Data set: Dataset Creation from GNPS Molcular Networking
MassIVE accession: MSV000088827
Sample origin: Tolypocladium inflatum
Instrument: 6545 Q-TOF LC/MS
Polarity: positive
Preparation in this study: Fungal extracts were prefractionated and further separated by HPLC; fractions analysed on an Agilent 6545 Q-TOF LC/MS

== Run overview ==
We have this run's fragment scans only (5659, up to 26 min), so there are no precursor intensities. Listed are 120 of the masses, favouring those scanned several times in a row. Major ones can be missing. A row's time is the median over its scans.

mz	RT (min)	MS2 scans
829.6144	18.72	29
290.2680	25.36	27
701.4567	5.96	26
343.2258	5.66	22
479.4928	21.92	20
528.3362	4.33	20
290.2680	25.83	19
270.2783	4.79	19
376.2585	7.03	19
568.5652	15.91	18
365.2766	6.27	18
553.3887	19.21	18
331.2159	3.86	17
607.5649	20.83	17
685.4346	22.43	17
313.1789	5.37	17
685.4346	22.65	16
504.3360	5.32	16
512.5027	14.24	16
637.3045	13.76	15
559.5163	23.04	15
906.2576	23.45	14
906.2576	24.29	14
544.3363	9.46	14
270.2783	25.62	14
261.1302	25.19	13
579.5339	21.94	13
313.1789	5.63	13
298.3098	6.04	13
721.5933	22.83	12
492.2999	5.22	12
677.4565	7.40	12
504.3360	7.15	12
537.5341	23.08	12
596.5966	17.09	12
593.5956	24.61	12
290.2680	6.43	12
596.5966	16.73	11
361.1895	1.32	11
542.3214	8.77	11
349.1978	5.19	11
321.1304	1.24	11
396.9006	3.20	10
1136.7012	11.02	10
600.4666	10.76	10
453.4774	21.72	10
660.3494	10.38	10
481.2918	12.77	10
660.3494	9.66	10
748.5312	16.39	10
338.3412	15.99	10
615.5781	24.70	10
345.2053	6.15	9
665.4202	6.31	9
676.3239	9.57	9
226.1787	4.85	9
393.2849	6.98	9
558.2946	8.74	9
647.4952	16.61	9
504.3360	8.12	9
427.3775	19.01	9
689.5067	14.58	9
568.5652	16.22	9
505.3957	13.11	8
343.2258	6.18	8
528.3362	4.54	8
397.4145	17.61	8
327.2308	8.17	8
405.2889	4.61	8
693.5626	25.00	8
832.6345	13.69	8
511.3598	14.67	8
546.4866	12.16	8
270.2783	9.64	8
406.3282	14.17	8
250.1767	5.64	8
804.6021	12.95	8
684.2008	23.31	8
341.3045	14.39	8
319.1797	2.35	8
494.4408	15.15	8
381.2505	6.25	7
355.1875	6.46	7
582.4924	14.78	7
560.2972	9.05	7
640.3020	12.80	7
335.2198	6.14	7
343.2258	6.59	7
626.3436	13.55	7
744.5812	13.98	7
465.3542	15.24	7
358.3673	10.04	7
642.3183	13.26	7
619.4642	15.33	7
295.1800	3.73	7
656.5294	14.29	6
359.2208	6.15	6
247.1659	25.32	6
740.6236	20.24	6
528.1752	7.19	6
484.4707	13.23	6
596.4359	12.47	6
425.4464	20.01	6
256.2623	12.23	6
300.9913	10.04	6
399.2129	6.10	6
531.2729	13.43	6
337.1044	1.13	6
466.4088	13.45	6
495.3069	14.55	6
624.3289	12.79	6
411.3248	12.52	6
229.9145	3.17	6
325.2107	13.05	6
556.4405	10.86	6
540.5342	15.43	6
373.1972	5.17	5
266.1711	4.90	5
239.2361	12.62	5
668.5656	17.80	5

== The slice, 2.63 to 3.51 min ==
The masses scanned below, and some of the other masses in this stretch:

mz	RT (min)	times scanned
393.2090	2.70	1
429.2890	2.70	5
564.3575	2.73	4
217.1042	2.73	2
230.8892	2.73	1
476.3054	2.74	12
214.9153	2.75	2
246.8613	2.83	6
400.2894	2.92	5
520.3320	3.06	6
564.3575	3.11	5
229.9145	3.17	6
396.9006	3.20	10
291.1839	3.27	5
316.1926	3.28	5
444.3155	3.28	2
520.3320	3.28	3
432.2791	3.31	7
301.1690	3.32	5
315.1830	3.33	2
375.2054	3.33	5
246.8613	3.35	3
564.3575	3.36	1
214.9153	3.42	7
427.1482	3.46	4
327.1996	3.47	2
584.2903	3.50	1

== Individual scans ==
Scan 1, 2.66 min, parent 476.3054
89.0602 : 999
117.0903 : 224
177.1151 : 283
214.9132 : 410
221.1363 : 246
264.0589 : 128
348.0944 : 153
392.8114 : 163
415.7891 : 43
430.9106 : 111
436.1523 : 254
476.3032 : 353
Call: Tentative composition C20H46NO11+. Confidence 0.57.
Peak formulas, by exact mass:
  m/z 89.0602 C4H9O2+
  m/z 117.0903 C6H13O2+
  m/z 177.1151 C11H15NO+•
  m/z 476.3032 precursor

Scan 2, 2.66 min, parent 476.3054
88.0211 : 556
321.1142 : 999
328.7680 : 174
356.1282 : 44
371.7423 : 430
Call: Tentative composition C20H46NO11+. This scan alone may not settle the call. Some main peaks are unassigned, so the spectrum may be mixed.

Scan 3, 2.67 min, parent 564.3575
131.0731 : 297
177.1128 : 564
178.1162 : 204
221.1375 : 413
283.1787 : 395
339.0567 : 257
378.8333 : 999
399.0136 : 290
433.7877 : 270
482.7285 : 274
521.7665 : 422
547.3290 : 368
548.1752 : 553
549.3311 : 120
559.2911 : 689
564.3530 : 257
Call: Tentative composition C24H54NO13+. Some main peaks are unassigned, so the spectrum may be mixed.

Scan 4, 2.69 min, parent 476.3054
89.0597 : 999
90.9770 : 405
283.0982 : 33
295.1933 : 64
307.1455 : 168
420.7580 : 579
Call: [M+NH4]+ of C20H42O11, probably decaethylene glycol, OCCOCCOCCOCCOCCOCCOCCOCCOCCOCCO.

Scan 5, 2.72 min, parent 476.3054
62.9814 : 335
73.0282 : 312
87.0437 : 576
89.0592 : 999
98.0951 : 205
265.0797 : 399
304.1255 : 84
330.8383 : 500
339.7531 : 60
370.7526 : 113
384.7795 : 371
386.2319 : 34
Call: [M+NH4]+ of C20H42O11, probably decaethylene glycol, OCCOCCOCCOCCOCCOCCOCCOCCOCCOCCO.

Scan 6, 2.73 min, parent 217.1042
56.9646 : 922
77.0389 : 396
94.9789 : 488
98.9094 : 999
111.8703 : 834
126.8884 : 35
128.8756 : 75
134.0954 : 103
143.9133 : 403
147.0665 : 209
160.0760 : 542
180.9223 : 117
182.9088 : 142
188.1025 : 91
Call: Fragments with one fitting formula: 77.0389 C6H5+.

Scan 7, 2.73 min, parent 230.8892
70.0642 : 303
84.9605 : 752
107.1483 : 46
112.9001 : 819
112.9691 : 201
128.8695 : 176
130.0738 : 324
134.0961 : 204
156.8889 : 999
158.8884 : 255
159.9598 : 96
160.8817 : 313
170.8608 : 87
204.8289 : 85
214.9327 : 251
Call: Likely inorganic or metal-containing ion. Confidence 0.65.

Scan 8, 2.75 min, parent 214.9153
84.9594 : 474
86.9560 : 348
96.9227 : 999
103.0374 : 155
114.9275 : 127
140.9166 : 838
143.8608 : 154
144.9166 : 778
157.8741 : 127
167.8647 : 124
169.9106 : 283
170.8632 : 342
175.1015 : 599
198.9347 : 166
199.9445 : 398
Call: Likely inorganic or metal-containing ion. Confidence 0.65.

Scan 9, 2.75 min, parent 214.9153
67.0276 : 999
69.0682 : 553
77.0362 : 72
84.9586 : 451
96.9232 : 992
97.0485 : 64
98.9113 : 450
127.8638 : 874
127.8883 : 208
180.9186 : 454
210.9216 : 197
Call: Likely inorganic or metal-containing ion. Confidence 0.65.

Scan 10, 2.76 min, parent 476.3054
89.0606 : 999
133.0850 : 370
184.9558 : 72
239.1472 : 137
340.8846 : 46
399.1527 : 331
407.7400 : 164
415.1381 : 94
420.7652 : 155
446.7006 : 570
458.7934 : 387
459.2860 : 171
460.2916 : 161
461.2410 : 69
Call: [M+NH4]+ of C20H42O11, probably decaethylene glycol, OCCOCCOCCOCCOCCOCCOCCOCCOCCOCCO. Some main peaks are unassigned, so the spectrum may be mixed.

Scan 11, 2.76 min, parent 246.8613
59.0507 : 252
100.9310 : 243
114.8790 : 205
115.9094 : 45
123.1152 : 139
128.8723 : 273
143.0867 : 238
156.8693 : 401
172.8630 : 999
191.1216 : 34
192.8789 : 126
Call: Likely inorganic or metal-containing ion. Confidence 0.80.

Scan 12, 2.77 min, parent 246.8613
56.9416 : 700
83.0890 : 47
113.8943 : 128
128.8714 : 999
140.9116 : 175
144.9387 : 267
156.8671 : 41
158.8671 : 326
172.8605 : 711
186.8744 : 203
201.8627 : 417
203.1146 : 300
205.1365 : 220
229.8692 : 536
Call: Likely inorganic or metal-containing ion. Confidence 0.65.

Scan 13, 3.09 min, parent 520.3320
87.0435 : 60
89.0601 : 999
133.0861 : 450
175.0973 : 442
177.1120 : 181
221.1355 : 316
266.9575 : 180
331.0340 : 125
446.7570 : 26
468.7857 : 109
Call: [M+NH4]+ of C22H46O12. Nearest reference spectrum undecaethylene glycol, OCCOCCOCCOCCOCCOCCOCCOCCOCCOCCOCCO; the fit is partial, so an isomer is as likely. Belongs to Organooxygen compounds.
Peak formulas, by exact mass:
  m/z 87.0435 C4H7O2+
  m/z 89.0601 C4H9O2+
  m/z 133.0861 C6H13O3+
  m/z 175.0973 C8H15O4+
  m/z 177.1120 C8H17O4+

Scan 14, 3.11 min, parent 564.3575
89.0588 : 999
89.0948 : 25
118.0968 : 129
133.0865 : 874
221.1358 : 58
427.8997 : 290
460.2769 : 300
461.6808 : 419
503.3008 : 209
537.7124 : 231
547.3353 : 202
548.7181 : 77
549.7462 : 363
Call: The ion is C24H54NO13+. Confidence 0.98. Class: Organooxygen compounds.
Peak formulas, by exact mass:
  m/z 89.0588 C4H9O2+
  m/z 133.0865 C6H13O3+
  m/z 460.2769 C19H42NO11+ loss of C5H12O2
  m/z 547.3353 C24H51O13+ loss of NH3

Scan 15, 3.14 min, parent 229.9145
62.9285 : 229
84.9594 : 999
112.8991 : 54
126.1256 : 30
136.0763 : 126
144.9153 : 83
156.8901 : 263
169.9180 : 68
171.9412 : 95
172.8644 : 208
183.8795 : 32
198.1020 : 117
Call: Likely inorganic or metal-containing ion. Confidence 0.65.

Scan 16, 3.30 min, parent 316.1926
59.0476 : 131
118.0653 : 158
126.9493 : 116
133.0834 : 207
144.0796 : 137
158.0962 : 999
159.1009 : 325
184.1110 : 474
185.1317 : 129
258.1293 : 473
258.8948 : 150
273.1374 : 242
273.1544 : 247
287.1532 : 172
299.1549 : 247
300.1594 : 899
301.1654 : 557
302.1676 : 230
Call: Fragments with one fitting formula: 118.0653 C8H8N+.

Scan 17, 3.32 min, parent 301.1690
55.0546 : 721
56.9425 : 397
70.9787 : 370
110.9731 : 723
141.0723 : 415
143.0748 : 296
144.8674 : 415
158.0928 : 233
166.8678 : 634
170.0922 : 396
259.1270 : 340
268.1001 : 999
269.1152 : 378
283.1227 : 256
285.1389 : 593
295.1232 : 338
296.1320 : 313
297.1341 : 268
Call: Fragments with one fitting formula: 170.0922 C7H12N3O2+, 158.0928 C6H12N3O2+, 55.0546 C4H7+.

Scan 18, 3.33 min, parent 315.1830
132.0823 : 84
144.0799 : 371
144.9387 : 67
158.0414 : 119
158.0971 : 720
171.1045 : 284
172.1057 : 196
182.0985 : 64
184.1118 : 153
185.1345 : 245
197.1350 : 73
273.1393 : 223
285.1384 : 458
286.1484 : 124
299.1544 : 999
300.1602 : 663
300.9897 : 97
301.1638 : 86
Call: Possibly a dimer of the ion at 158.0971. Fragments with one fitting formula: 158.0971 C11H12N+.

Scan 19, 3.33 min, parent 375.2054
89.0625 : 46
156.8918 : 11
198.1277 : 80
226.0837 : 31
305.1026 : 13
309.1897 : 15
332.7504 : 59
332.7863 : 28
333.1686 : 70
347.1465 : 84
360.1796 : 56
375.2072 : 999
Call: Tentative composition C24H27N2O2+. This scan alone may not settle the call.

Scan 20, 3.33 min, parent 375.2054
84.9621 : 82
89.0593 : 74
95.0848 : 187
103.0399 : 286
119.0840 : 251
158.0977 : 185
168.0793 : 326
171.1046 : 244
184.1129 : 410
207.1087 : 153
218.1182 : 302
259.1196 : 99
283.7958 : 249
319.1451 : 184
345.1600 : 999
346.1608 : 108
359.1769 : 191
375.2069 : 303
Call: Tentative composition C24H27N2O2+. Confidence 0.72.
Peak formulas, by exact mass:
  m/z 95.0848 C7H11+
  m/z 171.1046 C12H13N+•
  m/z 184.1129 C13H14N+ loss of C11H13NO2
  m/z 218.1182 C13H16NO2+ loss of C11H11N
  m/z 319.1451 C20H19N2O2+ loss of C4H8
  m/z 345.1600 C22H21N2O2+ loss of C2H6
  m/z 359.1769 C23H23N2O2+ loss of CH4
  m/z 375.2069 precursor

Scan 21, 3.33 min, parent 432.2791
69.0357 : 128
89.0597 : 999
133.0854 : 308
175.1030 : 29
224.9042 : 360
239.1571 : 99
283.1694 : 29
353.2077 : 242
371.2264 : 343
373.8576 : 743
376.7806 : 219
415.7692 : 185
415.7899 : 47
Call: Tentative composition C18H42NO10+. This scan alone may not settle the call.

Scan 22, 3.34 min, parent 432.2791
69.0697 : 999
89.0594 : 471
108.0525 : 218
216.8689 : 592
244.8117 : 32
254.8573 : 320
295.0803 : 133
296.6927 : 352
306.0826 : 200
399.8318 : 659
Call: Tentative composition C18H42NO10+. This scan alone may not settle the call. Some main peaks are unassigned, so the spectrum may be mixed.

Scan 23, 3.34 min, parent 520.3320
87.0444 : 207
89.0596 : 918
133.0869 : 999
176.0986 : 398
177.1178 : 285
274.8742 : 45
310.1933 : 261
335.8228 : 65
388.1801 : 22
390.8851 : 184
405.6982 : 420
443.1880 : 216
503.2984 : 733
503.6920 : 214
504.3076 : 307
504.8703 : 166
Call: [M+NH4]+ of C22H46O12, probably undecaethylene glycol, OCCOCCOCCOCCOCCOCCOCCOCCOCCOCCOCCO.

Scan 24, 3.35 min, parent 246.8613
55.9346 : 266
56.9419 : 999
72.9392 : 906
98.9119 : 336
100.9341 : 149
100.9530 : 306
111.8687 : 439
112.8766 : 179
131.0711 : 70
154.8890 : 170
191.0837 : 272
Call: Likely inorganic or metal-containing ion. Confidence 0.65.

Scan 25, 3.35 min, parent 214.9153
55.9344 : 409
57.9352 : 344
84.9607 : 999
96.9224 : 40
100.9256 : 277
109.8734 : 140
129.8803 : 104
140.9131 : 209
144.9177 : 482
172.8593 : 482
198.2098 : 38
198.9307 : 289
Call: Likely inorganic or metal-containing ion. Confidence 0.65.

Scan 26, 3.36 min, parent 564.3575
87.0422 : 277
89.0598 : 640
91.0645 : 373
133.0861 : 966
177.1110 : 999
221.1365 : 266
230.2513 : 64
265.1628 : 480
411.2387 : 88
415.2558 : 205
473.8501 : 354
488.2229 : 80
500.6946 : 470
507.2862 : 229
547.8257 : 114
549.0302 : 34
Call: The ion is C24H54NO13+.

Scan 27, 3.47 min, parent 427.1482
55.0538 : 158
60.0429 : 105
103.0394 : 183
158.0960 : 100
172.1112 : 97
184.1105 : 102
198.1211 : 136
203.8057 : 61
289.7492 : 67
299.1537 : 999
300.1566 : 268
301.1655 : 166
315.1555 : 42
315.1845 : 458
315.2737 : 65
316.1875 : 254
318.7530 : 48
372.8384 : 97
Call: Fragments with one fitting formula: 158.0960 C11H12N+, 103.0394 C4H7O3+, 55.0538 C4H7+.

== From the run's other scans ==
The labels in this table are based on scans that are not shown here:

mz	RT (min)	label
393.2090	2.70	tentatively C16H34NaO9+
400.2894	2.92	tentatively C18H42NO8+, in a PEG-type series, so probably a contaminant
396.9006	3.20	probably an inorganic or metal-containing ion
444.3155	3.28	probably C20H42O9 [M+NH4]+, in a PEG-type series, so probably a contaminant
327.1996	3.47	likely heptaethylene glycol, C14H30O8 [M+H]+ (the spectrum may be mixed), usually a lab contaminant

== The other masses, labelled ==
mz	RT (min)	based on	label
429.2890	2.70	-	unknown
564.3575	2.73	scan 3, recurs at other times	tentatively C24H54NO13+ (the spectrum may be mixed) (perhaps background, or a peak's tail)
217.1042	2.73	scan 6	unknown
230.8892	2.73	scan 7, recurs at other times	probably an inorganic or metal-containing ion (perhaps background, or a peak's tail)
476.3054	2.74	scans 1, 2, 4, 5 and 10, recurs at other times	likely decaethylene glycol, C20H42O11 [M+NH4]+, usually a lab contaminant (perhaps background, or a peak's tail)
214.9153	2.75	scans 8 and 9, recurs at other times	probably an inorganic or metal-containing ion (perhaps background, or a peak's tail)
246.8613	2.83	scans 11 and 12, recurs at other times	probably an inorganic or metal-containing ion (perhaps background, or a peak's tail)
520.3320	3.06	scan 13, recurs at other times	tentatively undecaethylene glycol or an isomer, C22H46O12 [M+NH4]+, usually a lab contaminant (perhaps background, or a peak's tail)
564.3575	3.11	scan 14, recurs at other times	C24H54NO13+ (perhaps background, or a peak's tail)
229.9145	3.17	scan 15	probably an inorganic or metal-containing ion
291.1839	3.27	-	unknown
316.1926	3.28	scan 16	unknown
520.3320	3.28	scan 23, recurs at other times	likely undecaethylene glycol, C22H46O12 [M+NH4]+, usually a lab contaminant (perhaps background, or a peak's tail)
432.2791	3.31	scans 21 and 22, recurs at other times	tentatively C18H42NO10+ (perhaps background, or a peak's tail)
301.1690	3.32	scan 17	unknown
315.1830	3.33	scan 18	unknown
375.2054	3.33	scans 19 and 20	tentatively C24H27N2O2+
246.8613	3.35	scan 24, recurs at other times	probably an inorganic or metal-containing ion (perhaps background, or a peak's tail)
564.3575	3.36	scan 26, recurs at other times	probably C24H54NO13+ (perhaps background, or a peak's tail)
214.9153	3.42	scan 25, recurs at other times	probably an inorganic or metal-containing ion (perhaps background, or a peak's tail)
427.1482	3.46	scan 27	unknown
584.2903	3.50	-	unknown